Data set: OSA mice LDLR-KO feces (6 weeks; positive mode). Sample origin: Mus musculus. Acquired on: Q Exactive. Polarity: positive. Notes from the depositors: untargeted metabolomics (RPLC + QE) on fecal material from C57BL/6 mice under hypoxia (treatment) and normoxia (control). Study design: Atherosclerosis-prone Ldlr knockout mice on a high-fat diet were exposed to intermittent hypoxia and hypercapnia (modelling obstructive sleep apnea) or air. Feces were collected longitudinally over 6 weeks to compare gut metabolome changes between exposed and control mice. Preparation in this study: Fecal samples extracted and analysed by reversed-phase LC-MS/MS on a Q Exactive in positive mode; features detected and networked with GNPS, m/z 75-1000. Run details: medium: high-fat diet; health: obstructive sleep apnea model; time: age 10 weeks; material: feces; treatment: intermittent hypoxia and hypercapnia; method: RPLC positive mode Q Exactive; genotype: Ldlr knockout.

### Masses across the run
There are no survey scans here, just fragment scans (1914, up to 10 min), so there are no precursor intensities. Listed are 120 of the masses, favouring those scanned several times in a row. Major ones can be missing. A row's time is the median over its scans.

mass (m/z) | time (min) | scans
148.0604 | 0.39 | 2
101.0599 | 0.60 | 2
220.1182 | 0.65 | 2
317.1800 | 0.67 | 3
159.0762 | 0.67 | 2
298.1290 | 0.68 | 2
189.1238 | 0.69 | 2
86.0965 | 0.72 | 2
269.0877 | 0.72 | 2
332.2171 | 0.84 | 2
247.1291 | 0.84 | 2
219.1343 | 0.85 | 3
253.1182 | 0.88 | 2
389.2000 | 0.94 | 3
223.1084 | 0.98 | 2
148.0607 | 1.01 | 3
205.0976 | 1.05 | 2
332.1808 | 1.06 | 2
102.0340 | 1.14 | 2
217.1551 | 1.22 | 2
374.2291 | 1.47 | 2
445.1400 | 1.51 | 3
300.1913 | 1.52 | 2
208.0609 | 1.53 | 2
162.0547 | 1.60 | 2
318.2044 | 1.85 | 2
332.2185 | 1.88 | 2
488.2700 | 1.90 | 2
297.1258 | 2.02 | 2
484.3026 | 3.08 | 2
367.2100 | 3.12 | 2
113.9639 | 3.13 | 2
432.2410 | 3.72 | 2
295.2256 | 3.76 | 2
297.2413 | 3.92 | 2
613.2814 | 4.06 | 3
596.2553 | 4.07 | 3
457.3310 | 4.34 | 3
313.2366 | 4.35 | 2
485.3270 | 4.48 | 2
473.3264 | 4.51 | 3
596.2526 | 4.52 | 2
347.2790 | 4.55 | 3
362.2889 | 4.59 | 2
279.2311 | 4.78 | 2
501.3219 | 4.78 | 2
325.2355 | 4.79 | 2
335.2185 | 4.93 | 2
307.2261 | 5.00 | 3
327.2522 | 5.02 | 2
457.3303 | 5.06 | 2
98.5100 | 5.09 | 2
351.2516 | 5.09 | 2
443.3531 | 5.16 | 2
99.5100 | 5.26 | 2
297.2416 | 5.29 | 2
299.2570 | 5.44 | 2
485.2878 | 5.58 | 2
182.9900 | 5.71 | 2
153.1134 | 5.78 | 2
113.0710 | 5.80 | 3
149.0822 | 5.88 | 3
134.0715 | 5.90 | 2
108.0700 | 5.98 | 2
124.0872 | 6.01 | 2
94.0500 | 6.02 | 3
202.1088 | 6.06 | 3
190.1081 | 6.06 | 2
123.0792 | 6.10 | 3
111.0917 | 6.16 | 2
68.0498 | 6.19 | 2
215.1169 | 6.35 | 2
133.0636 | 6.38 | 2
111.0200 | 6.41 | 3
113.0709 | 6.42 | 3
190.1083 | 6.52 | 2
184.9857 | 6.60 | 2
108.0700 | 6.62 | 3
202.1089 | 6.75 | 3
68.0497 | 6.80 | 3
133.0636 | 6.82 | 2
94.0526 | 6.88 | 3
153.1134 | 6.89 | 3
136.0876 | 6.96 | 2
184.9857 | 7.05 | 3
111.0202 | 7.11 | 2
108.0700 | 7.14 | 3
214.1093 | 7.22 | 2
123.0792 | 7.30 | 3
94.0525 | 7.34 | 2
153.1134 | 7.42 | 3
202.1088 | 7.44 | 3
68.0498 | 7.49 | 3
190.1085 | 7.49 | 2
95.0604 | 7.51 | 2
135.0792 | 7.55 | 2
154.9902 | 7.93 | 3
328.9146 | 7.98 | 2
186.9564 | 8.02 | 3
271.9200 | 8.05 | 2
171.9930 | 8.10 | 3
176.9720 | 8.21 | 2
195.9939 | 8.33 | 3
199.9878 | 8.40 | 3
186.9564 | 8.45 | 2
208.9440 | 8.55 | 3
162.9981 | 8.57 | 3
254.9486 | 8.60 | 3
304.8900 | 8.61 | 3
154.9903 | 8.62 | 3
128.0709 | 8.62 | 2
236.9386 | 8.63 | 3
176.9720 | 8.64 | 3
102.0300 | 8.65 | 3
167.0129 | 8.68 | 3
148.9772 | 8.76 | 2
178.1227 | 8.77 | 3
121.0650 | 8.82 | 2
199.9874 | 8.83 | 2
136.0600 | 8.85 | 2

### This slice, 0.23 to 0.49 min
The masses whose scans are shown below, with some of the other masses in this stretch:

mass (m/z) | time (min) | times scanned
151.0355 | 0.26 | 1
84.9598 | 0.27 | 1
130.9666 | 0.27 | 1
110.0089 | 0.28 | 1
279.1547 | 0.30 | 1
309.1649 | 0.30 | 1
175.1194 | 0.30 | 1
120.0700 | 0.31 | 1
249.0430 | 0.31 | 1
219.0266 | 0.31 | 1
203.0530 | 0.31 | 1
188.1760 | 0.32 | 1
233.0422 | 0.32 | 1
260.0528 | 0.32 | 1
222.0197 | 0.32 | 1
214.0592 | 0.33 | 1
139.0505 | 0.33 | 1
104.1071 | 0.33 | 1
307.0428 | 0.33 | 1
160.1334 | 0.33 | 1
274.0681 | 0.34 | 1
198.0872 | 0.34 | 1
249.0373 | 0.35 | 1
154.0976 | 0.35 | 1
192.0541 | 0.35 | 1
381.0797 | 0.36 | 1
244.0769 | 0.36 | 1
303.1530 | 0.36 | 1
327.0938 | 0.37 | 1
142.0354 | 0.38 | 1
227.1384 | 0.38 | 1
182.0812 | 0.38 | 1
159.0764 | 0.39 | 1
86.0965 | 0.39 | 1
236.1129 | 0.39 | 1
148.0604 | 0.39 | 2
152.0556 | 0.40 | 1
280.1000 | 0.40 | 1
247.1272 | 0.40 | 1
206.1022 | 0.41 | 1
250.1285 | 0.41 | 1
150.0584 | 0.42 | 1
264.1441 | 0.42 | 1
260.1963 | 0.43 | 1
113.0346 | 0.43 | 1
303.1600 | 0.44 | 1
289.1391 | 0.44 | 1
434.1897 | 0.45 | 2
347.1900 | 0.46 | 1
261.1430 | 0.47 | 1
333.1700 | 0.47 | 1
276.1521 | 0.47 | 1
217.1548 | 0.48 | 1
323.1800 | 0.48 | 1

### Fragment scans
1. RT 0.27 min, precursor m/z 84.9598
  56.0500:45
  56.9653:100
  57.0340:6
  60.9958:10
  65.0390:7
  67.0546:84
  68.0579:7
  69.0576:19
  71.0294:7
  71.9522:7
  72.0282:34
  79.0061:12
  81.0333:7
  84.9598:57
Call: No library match. No formula scored well. Mass differences fit CO to 56.9653.

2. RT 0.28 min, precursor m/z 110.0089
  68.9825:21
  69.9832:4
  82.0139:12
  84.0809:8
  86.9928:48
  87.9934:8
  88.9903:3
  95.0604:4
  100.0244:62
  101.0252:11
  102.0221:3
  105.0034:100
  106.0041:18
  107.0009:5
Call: Probably not a sample metabolite as such: magnesium adduct ion, MgC3H4NO2+. Estimated probability 0.96.

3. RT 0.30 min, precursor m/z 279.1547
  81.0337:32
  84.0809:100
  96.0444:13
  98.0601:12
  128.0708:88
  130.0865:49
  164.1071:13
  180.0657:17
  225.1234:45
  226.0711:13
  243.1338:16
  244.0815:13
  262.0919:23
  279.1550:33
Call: Ion C11H23N2O6+, likely [M+H]+ of C11H22N2O6; structure open. Estimated probability 0.97. Class: Carboxylic acids and derivatives.
Candidates for C11H22N2O6 [M+H]+, with the chance of each: NC(CCCCNCC(=O)C(O)C(O)CO)C(=O)O (0.40); NC(CCCCNCC1(O)OCC(O)C1O)C(=O)O (0.23); something else (0.37)
Fragment ions: m/z 279.1550 precursor; m/z 243.1338 C11H19N2O4+ (2 H2O lost); m/z 225.1234 C11H17N2O3+ (3 H2O lost); m/z 180.0657 C9H10NO3+; m/z 164.1071 C10H14NO+; m/z 130.0865 C6H12NO2+; m/z 128.0708 C6H10NO2+; m/z 98.0601 C5H8NO+; m/z 96.0444 C5H6NO+; m/z 84.0809 C5H10N+; m/z 81.0337 C5H5O+

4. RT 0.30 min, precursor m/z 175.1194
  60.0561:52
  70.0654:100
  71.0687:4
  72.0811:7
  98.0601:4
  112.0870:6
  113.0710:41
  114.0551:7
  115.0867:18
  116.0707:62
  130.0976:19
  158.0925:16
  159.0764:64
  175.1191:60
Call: [M+H]+ of C6H14N4O2, probably Arginine, NC(N)=NCCCC(N)C(=O)O. Estimated probability 0.88.
Candidates for C6H14N4O2 [M+H]+, with the chance of each: Arginine, NC(N)=NCCCC(N)C(=O)O (0.88); something else (0.12)
Fragment ions: m/z 175.1191 precursor; m/z 158.0925 C6H12N3O2+ (NH3 lost); m/z 130.0976 C5H12N3O+ (CH3NO lost); m/z 116.0707 C5H10NO2+ from *CCCC(N)C(=O)O; m/z 115.0867 C5H11N2O+ (CH4N2O lost); m/z 114.0551 C5H8NO2+ (CH7N3 lost); m/z 113.0710 C5H9N2O+ (CH6N2O lost); m/z 112.0870 C5H10N3+ (CH5NO2 lost); m/z 98.0601 C5H8NO+ (CH7N3O lost); m/z 72.0811 C4H10N+; m/z 70.0654 C4H8N+

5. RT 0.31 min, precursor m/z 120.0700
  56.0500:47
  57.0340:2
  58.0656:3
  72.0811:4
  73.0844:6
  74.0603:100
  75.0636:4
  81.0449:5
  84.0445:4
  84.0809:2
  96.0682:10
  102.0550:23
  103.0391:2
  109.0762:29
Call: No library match. No formula scored well.

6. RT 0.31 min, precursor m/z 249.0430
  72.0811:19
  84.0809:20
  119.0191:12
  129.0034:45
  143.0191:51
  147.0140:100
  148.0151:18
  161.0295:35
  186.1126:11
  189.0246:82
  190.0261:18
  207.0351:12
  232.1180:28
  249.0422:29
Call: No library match. No formula scored well.

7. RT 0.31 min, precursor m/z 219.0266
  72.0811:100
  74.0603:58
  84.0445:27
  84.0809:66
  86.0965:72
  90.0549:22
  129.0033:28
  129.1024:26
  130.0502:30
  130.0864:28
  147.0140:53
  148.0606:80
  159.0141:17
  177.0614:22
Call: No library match. No formula scored well. Small ions: 130.0502 C5H8NO3+, 90.0549 C3H8NO2+, 84.0445 C4H6NO+, 74.0603 C3H8NO+. Often a marker: 84.0445 (glutamate or glutamine fragment); isomers are possible.

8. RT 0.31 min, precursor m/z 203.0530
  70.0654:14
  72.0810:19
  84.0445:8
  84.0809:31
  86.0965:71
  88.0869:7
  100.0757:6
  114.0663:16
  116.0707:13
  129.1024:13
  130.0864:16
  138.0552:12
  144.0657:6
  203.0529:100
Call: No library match. No formula scored well. Small ions: 84.0445 C4H6NO+.

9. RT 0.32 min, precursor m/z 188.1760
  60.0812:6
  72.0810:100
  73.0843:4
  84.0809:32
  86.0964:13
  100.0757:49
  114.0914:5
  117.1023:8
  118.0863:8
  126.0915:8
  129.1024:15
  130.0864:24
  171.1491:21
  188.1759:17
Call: Neutral formula C9H21N3O ([M+H]+); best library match N1-Acetylspermidine, SMILES CC(=O)NCCCNCCCCN. Stereochemistry is not determined.
Fragment ions: m/z 188.1759 precursor; m/z 171.1491 C9H19N2O+ (NH3 lost); m/z 129.1024 C6H13N2O+ from *CNCCCNC(C)=O; m/z 117.1023 C5H13N2O+ from *NCCCNC(C)=O; m/z 114.0914 C6H12NO+ (C3H10N2 lost); m/z 100.0757 C5H10NO+ from *CCCNC(C)=O; m/z 86.0964 C5H12N+; m/z 84.0809 C5H10N+; m/z 72.0810 C4H10N+ from *CCCCN; m/z 60.0812 C3H10N+

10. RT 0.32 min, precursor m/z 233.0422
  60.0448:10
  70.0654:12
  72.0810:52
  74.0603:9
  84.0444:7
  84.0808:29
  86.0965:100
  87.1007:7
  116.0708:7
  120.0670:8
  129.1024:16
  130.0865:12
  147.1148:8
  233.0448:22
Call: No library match. No formula scored well. Small ions: 116.0708 C5H10NO2+, 84.0808 C5H10N+, 84.0444 C4H6NO+, 74.0603 C3H8NO+, 72.0810 C4H10N+, 70.0654 C4H8N+, 60.0448 C2H6NO+. Often a marker: 84.0808 (lysine or pipecolate immonium); isomers are possible.

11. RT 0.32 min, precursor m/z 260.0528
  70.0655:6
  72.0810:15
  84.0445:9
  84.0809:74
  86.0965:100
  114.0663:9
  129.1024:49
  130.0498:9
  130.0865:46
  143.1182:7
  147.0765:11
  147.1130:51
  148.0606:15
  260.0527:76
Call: Ion C8H15KNO6+, likely [M+K]+ of C8H15NO6; structure open. This ion alone may not settle the call. Estimated probability 0.76.
Fragment ions: m/z 260.0527 precursor; m/z 148.0606 C5H10NO4+; m/z 130.0865 C6H12NO2+; m/z 130.0498 C5H8NO3+; m/z 86.0965 C5H12N+; m/z 84.0809 C5H10N+; m/z 84.0445 C4H6NO+; m/z 72.0810 C4H10N+; m/z 70.0655 C4H8N+

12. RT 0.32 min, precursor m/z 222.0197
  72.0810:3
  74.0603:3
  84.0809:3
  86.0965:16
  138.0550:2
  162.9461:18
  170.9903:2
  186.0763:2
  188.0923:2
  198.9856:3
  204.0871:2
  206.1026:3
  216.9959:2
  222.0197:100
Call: Best ion formula, uncertain: C5H13KNO4S+. Estimated probability 0.60.
Candidates for C5H13NO4S [M+K]+, with the chance of each: choline sulfate, C[N+](C)(C)CCOS(=O)(=O)[O-] (0.47); something else (0.53)
Fragment ions: m/z 222.0197 precursor; m/z 162.9461 C2H4KO4S+ (C3H9N lost); m/z 86.0965 C5H12N+; m/z 84.0809 C5H10N+; m/z 74.0603 C3H8NO+; m/z 72.0810 C4H10N+

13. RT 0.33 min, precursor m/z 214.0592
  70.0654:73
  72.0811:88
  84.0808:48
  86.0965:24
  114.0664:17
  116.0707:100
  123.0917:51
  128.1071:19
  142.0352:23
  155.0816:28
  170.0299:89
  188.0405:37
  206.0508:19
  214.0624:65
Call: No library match. No formula scored well.

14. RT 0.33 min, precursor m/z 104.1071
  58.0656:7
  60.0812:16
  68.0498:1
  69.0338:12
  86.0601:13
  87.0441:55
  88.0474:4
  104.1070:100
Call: Ion formula C5H14NO+; adduct and structure open.

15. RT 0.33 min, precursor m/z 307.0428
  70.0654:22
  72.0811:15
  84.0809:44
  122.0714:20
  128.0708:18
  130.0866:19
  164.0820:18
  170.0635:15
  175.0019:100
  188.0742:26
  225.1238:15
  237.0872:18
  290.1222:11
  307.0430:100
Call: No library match. No formula scored well. Mass differences fit C5H8O4 to 175.0019. Small ions: 84.0809 C5H10N+, 72.0811 C4H10N+, 70.0654 C4H8N+. Often a marker: 84.0809 (lysine or pipecolate immonium), 70.0654 (proline immonium); isomers are possible.

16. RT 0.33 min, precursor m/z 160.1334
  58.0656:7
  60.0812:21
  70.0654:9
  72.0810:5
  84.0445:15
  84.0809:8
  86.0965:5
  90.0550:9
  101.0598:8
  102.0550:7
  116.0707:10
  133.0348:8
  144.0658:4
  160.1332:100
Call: Ion formula C8H18NO2+; adduct and structure open. Estimated probability 1.00.
Fragment ions: m/z 160.1332 precursor; m/z 116.0707 C5H10NO2+ (C3H8 lost); m/z 102.0550 C4H8NO2+ (C4H10 lost); m/z 101.0598 C5H9O2+ (C3H9N lost); m/z 90.0550 C3H8NO2+ (C5H10 lost); m/z 86.0965 C5H12N+ (C3H6O2 lost); m/z 84.0809 C5H10N+ (C3H8O2 lost); m/z 84.0445 C4H6NO+; m/z 72.0810 C4H10N+ (C4H8O2 lost); m/z 70.0654 C4H8N+ (C4H10O2 lost); m/z 60.0812 C3H10N+; m/z 58.0656 C3H8N+

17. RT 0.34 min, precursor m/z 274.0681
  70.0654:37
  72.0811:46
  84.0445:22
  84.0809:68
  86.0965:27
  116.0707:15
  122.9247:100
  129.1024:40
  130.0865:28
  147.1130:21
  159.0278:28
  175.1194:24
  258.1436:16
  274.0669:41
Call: Ion C9H17KNO6+, likely [M+K]+ of C9H17NO6; structure open. This ion alone may not settle the call. Estimated probability 0.78.
Fragment ions: m/z 274.0669 precursor; m/z 159.0278 C6H7O5+; m/z 130.0865 C6H12NO2+; m/z 116.0707 C5H10NO2+; m/z 86.0965 C5H12N+; m/z 84.0809 C5H10N+; m/z 84.0445 C4H6NO+; m/z 72.0811 C4H10N+; m/z 70.0654 C4H8N+

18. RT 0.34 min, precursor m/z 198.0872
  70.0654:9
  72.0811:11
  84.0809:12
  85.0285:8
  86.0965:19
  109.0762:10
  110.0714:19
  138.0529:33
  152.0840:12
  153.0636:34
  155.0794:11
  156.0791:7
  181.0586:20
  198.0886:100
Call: Ion formula C8H12N3O3+; adduct and structure open. A better scan would help confirm this.

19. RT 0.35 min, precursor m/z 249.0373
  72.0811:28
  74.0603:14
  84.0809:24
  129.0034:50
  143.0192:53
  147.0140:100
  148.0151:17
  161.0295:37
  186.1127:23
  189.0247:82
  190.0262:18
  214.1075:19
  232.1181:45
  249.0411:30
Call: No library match. No formula scored well. Small ions: 74.0603 C3H8NO+, 72.0811 C4H10N+.

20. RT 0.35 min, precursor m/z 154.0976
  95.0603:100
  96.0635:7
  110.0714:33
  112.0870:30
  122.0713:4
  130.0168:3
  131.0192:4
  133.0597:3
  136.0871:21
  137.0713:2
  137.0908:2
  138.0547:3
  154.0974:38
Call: [M+H]+ of C7H11N3O, probably N-Acetylhistamine, CC(=O)NCCc1c[nH]cn1. Estimated probability 0.84.
Candidates for C7H11N3O [M+H]+, with the chance of each: N-Acetylhistamine, CC(=O)NCCc1c[nH]cn1 (0.84); something else (0.16)
Fragment ions: m/z 154.0974 precursor; m/z 136.0871 C7H10N3+ (H2O lost); m/z 122.0713 C6H8N3+ (CH4O lost); m/z 112.0870 C5H10N3+ (C2H2O lost); m/z 110.0714 C5H8N3+ (C2H4O lost); m/z 95.0603 C5H7N2+ from *CCc1c[nH]cn1

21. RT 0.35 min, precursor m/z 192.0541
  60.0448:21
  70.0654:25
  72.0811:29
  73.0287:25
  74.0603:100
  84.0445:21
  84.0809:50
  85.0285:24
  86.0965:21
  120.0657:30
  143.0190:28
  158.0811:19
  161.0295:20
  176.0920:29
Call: Comes out with scan 20, and together they fit one molecule, C7H11N3O, as [M+H]+ there and [M+K]+ here. Going by this scan only: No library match. No formula scored well. Small ions: 85.0285 C4H5O2+, 84.0809 C5H10N+, 84.0445 C4H6NO+, 74.0603 C3H8NO+, 73.0287 C3H5O2+, 72.0811 C4H10N+, 70.0654 C4H8N+, 60.0448 C2H6NO+. Often a marker: 84.0809 (lysine or pipecolate immonium), 84.0445 (glutamate or glutamine fragment), 70.0654 (proline immonium); isomers are possible.

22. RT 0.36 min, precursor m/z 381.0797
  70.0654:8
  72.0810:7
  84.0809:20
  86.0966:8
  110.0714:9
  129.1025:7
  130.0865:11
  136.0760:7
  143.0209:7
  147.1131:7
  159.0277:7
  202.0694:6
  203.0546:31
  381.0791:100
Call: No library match. No formula scored well. Small ions: 86.0966 C5H12N+, 84.0809 C5H10N+, 72.0810 C4H10N+, 70.0654 C4H8N+. Often a marker: 86.0966 (leucine or isoleucine immonium), 84.0809 (lysine or pipecolate immonium), 70.0654 (proline immonium); isomers are possible.

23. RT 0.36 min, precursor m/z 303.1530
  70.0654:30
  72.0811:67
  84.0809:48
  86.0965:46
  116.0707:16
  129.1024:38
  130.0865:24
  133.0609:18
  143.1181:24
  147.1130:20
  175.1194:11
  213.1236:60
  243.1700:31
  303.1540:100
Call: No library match. Ranked ion formulas (unconfirmed): C13H23N2O6+, score 0.41. Small ions: 116.0707 C5H10NO2+, 86.0965 C5H12N+, 84.0809 C5H10N+, 72.0811 C4H10N+, 70.0654 C4H8N+. Often a marker: 86.0965 (leucine or isoleucine immonium), 84.0809 (lysine or pipecolate immonium), 70.0654 (proline immonium); isomers are possible.

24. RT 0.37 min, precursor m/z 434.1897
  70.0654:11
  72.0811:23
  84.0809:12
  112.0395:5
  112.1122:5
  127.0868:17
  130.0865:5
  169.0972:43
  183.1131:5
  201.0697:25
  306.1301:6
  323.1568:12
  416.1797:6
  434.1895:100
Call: Ion C17H32N5O4S2+, likely [M+H]+ of C17H31N5O4S2; structure open. Estimated probability 0.86.
Fragment ions: m/z 434.1895 precursor; m/z 416.1797 C17H30N5O3S2+ (H2O lost); m/z 323.1568 C12H27N4O2S2+; m/z 306.1301 C12H24N3O2S2+; m/z 183.1131 C9H15N2O2+; m/z 169.0972 C8H13N2O2+; m/z 130.0865 C6H12NO2+; m/z 127.0868 C6H11N2O+; m/z 112.1122 C7H14N+; m/z 112.0395 C5H6NO2+; m/z 84.0809 C5H10N+; m/z 72.0811 C4H10N+; m/z 70.0654 C4H8N+

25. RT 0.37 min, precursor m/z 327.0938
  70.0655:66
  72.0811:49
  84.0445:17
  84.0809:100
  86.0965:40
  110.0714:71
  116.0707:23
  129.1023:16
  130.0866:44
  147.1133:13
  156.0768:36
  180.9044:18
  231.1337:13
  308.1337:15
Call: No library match. Ranked ion formulas (unconfirmed): C12H15N4O7+, score 0.34. Small ions: 116.0707 C5H10NO2+, 86.0965 C5H12N+, 84.0809 C5H10N+, 84.0445 C4H6NO+, 72.0811 C4H10N+, 70.0655 C4H8N+. Often a marker: 86.0965 (leucine or isoleucine immonium), 84.0809 (lysine or pipecolate immonium), 84.0445 (glutamate or glutamine fragment); isomers are possible.

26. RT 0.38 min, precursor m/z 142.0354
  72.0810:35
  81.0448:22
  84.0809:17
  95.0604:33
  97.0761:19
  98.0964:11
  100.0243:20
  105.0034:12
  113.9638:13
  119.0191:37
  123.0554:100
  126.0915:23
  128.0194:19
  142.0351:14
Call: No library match. No formula scored well. Mass differences fit C2H2O to 100.0243.

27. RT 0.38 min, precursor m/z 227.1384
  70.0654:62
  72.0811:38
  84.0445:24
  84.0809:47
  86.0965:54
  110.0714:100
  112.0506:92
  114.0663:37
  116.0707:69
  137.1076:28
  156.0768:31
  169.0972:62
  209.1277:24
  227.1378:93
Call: Best formula C11H18N2O3 as [M+H]+; not identified further.
Fragment ions: m/z 227.1378 precursor; m/z 209.1277 C11H17N2O2+ (H2O lost); m/z 169.0972 C8H13N2O2+ (C3H6O lost); m/z 137.1076 C8H13N2+ (C3H6O3 lost); m/z 116.0707 C5H10NO2+; m/z 86.0965 C5H12N+; m/z 84.0809 C5H10N+; m/z 84.0445 C4H6NO+; m/z 72.0811 C4H10N+; m/z 70.0654 C4H8N+

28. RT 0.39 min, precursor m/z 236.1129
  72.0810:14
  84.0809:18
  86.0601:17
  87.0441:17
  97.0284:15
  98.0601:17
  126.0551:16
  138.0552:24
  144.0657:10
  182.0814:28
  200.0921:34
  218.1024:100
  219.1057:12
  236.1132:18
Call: Appears at about the same time as scan 17, and together they fit one molecule, C9H17NO6, as [M+K]+ there and [M+H]+ here. The ion is then C9H18NO6+.
Fragment ions: m/z 236.1132 precursor; m/z 218.1024 C9H16NO5+ (H2O lost); m/z 200.0921 C9H14NO4+ (2 H2O lost); m/z 182.0814 C9H12NO3+ (3 H2O lost); m/z 144.0657 C6H10NO3+ (C3H8O3 lost); m/z 138.0552 C7H8NO2+; m/z 126.0551 C6H8NO2+; m/z 98.0601 C5H8NO+; m/z 97.0284 C5H5O2+; m/z 87.0441 C4H7O2+; m/z 86.0601 C4H8NO+; m/z 84.0809 C5H10N+; m/z 72.0810 C4H10N+

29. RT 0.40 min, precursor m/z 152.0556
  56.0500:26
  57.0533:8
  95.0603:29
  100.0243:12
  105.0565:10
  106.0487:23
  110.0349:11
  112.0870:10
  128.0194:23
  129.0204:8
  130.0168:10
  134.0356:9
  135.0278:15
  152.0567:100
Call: Best ion formula, uncertain: C5H6N5O+. A better scan would help confirm this.

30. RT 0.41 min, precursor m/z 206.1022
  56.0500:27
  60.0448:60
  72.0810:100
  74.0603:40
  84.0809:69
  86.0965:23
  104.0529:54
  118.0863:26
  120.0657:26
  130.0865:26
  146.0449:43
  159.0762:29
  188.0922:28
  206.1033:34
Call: Ion C8H16NO5+, likely [M+H]+ of C8H15NO5; structure open. Estimated probability 0.95.
Fragment ions: m/z 206.1033 precursor; m/z 188.0922 C8H14NO4+ (H2O lost); m/z 146.0449 C5H8NO4+ (C3H8O lost); m/z 130.0865 C6H12NO2+ (C2H4O3 lost); m/z 120.0657 C4H10NO3+ (C4H6O2 lost); m/z 118.0863 C5H12NO2+ (C3H4O3 lost); m/z 86.0965 C5H12N+; m/z 84.0809 C5H10N+; m/z 74.0603 C3H8NO+; m/z 72.0810 C4H10N+; m/z 60.0448 C2H6NO+; m/z 56.0500 C3H6N+

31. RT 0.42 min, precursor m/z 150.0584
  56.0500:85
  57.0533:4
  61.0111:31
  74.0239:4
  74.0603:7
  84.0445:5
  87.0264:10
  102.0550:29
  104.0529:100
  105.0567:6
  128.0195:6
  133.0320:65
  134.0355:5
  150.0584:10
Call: Ion formula C5H12NO2S+; adduct and structure open. Estimated probability 0.92.
Fragment ions: m/z 150.0584 precursor; m/z 133.0320 C5H9O2S+ (NH3 lost); m/z 104.0529 C4H10NS+ (CH2O2 lost); m/z 102.0550 C4H8NO2+ (CH4S lost); m/z 87.0264 C4H7S+ (CH5NO2 lost); m/z 84.0445 C4H6NO+; m/z 74.0603 C3H8NO+ (C2H4OS lost); m/z 61.0111 C2H5S+ (C3H7NO2 lost); m/z 56.0500 C3H6N+ (C2H6O2S lost)

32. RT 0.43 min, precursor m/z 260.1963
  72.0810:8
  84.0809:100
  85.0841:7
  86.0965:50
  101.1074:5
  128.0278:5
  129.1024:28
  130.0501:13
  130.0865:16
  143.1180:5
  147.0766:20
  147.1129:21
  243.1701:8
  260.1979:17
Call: Ion C12H26N3O3+, likely [M+H]+ of C12H25N3O3; structure open. Estimated probability 0.97.
Candidates for C12H25N3O3 [M+H]+, with the chance of each: Lysyl-Isoleucine, CCC(C)C(NC(=O)C(N)CCCCN)C(=O)O (0.09); isoleucyl-lysine, CCC(C)C(N)C(=O)NC(CCCCN)C(=O)O (0.05); H-Lys-Leu-OH, CC(C)CC(NC(=O)C(N)CCCCN)C(=O)O (0.05); 6-amino-2-(2-aminohexanoylamino)hexanoic acid, CCCCC(N)C(=O)NC(CCCCN)C(=O)O (0.03); something else (0.78)
Fragment ions: m/z 260.1979 precursor; m/z 243.1701 C12H23N2O3+ (NH3 lost); m/z 147.1129 C6H15N2O2+; m/z 147.0766 C5H11N2O3+; m/z 143.1180 C7H15N2O+; m/z 130.0865 C6H12NO2+; m/z 130.0501 C5H8NO3+; m/z 129.1024 C6H13N2O+; m/z 101.1074 C5H13N2+; m/z 86.0965 C5H12N+; m/z 84.0809 C5H10N+; m/z 72.0810 C4H10N+

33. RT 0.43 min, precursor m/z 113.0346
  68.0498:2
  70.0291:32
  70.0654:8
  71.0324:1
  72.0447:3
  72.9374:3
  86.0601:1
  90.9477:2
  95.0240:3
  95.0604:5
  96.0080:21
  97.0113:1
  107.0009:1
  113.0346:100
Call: [M+H]+ of C4H4N2O2; best candidate, uncertain: Uracil, O=c1cc[nH]c(=O)[nH]1. Estimated probability 0.58.
Candidates for C4H4N2O2 [M+H]+, with the chance of each: Uracil, O=c1cc[nH]c(=O)[nH]1 (0.58); something else (0.42)
Fragment ions: m/z 113.0346 precursor; m/z 96.0080 C4H2NO2+ (NH3 lost); m/z 95.0240 C4H3N2O+ (H2O lost); m/z 70.0291 C3H4NO+ (HNCO lost)

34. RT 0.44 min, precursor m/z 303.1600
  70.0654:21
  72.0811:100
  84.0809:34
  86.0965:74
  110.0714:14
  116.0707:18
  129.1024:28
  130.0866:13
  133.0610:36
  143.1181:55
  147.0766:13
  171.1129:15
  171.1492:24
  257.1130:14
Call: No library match. No formula scored well. Small ions: 116.0707 C5H10NO2+, 86.0965 C5H12N+, 84.0809 C5H10N+, 72.0811 C4H10N+, 70.0654 C4H8N+. Often a marker: 86.0965 (leucine or isoleucine immonium), 84.0809 (lysine or pipecolate immonium), 70.0654 (proline immonium); isomers are possible.

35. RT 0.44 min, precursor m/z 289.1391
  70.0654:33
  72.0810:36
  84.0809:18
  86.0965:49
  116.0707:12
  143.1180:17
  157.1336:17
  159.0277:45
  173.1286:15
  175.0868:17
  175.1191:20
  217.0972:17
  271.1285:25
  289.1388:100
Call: Ion C12H21N2O6+, likely [M+H]+ of C12H20N2O6; structure open. Estimated probability 0.77.
Fragment ions: m/z 289.1388 precursor; m/z 271.1285 C12H19N2O5+ (H2O lost); m/z 217.0972 C12H13N2O2+; m/z 175.0868 C10H11N2O+; m/z 173.1286 C8H17N2O2+; m/z 159.0277 C6H7O5+; m/z 157.1336 C8H17N2O+; m/z 143.1180 C7H15N2O+; m/z 116.0707 C5H10NO2+; m/z 86.0965 C5H12N+; m/z 84.0809 C5H10N+; m/z 72.0810 C4H10N+; m/z 70.0654 C4H8N+

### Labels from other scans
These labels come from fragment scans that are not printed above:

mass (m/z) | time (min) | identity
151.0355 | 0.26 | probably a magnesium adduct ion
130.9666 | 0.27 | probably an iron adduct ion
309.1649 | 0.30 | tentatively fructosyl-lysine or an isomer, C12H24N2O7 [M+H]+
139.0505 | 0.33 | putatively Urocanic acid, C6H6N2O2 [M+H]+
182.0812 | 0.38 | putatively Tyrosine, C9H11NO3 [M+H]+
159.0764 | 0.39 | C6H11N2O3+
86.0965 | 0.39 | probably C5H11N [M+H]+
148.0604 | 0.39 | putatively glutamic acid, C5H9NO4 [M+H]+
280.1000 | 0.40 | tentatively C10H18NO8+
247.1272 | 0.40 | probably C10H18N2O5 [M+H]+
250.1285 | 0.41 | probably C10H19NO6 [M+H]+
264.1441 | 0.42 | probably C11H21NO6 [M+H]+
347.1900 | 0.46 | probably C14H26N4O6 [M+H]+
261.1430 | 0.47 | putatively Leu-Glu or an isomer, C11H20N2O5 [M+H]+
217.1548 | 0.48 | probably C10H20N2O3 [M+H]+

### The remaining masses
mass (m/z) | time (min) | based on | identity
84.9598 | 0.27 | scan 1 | unassigned
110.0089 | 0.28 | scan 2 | probably a magnesium adduct ion
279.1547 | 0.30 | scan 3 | probably C11H22N2O6 [M+H]+
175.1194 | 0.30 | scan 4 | likely Arginine, C6H14N4O2 [M+H]+
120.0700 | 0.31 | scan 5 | unassigned
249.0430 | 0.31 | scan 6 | unassigned
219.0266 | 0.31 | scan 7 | unassigned
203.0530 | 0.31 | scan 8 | unassigned
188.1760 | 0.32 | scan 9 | putatively N1-Acetylspermidine, C9H21N3O [M+H]+
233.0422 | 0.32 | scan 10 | unassigned
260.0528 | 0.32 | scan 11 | probably C8H15NO6 [M+K]+
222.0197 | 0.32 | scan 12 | tentatively C5H13KNO4S+
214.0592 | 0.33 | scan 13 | unassigned
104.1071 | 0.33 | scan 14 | probably C5H14NO+
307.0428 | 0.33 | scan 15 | unassigned
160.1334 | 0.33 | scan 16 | C8H18NO2+
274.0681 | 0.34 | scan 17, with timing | probably [M+K]+ of the molecule that gives 236.1129 (C9H17NO6)
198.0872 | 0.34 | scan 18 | probably C8H12N3O3+
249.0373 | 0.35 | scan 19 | unassigned
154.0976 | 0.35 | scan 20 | likely N-Acetylhistamine, C7H11N3O [M+H]+
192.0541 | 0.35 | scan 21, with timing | probably [M+K]+ of the molecule that gives 154.0976 (likely N-Acetylhistamine)
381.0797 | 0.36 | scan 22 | unassigned
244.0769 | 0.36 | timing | probably [M+Na]+ of the molecule that gives 260.0528 (C8H15NO6)
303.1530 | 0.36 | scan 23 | unassigned
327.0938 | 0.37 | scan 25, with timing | probably [M+K]+ of the molecule that gives 289.1391 (C12H20N2O6)
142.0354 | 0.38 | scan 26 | unassigned
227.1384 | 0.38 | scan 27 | probably C11H18N2O3 [M+H]+
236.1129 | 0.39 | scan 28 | probably C9H17NO6 [M+H]+
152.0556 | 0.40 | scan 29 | tentatively C5H6N5O+
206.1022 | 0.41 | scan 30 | probably C8H15NO5 [M+H]+
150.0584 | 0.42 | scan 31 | C5H12NO2S+
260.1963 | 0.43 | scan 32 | probably C12H25N3O3 [M+H]+
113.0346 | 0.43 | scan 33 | tentatively Uracil, C4H4N2O2 [M+H]+
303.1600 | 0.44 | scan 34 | unassigned
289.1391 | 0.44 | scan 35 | probably C12H20N2O6 [M+H]+
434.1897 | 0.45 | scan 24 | probably C17H31N5O4S2 [M+H]+
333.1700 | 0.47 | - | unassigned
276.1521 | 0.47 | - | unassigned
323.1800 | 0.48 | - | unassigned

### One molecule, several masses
- At 0.32 min, 2 masses probably come from one molecule, C8H15NO6: 260.0528 [M+K]+ and 244.0769 [M+Na]+.
- At 0.35 min, 2 masses probably come from one molecule, likely N-Acetylhistamine (C7H11N3O): 154.0976 [M+H]+ and 192.0541 [M+K]+.
- At 0.39 min, 2 masses probably come from one molecule, C9H17NO6: 236.1129 [M+H]+ and 274.0681 [M+K]+.
- At 0.44 min, 2 masses probably come from one molecule, C12H20N2O6: 289.1391 [M+H]+ and 327.0938 [M+K]+.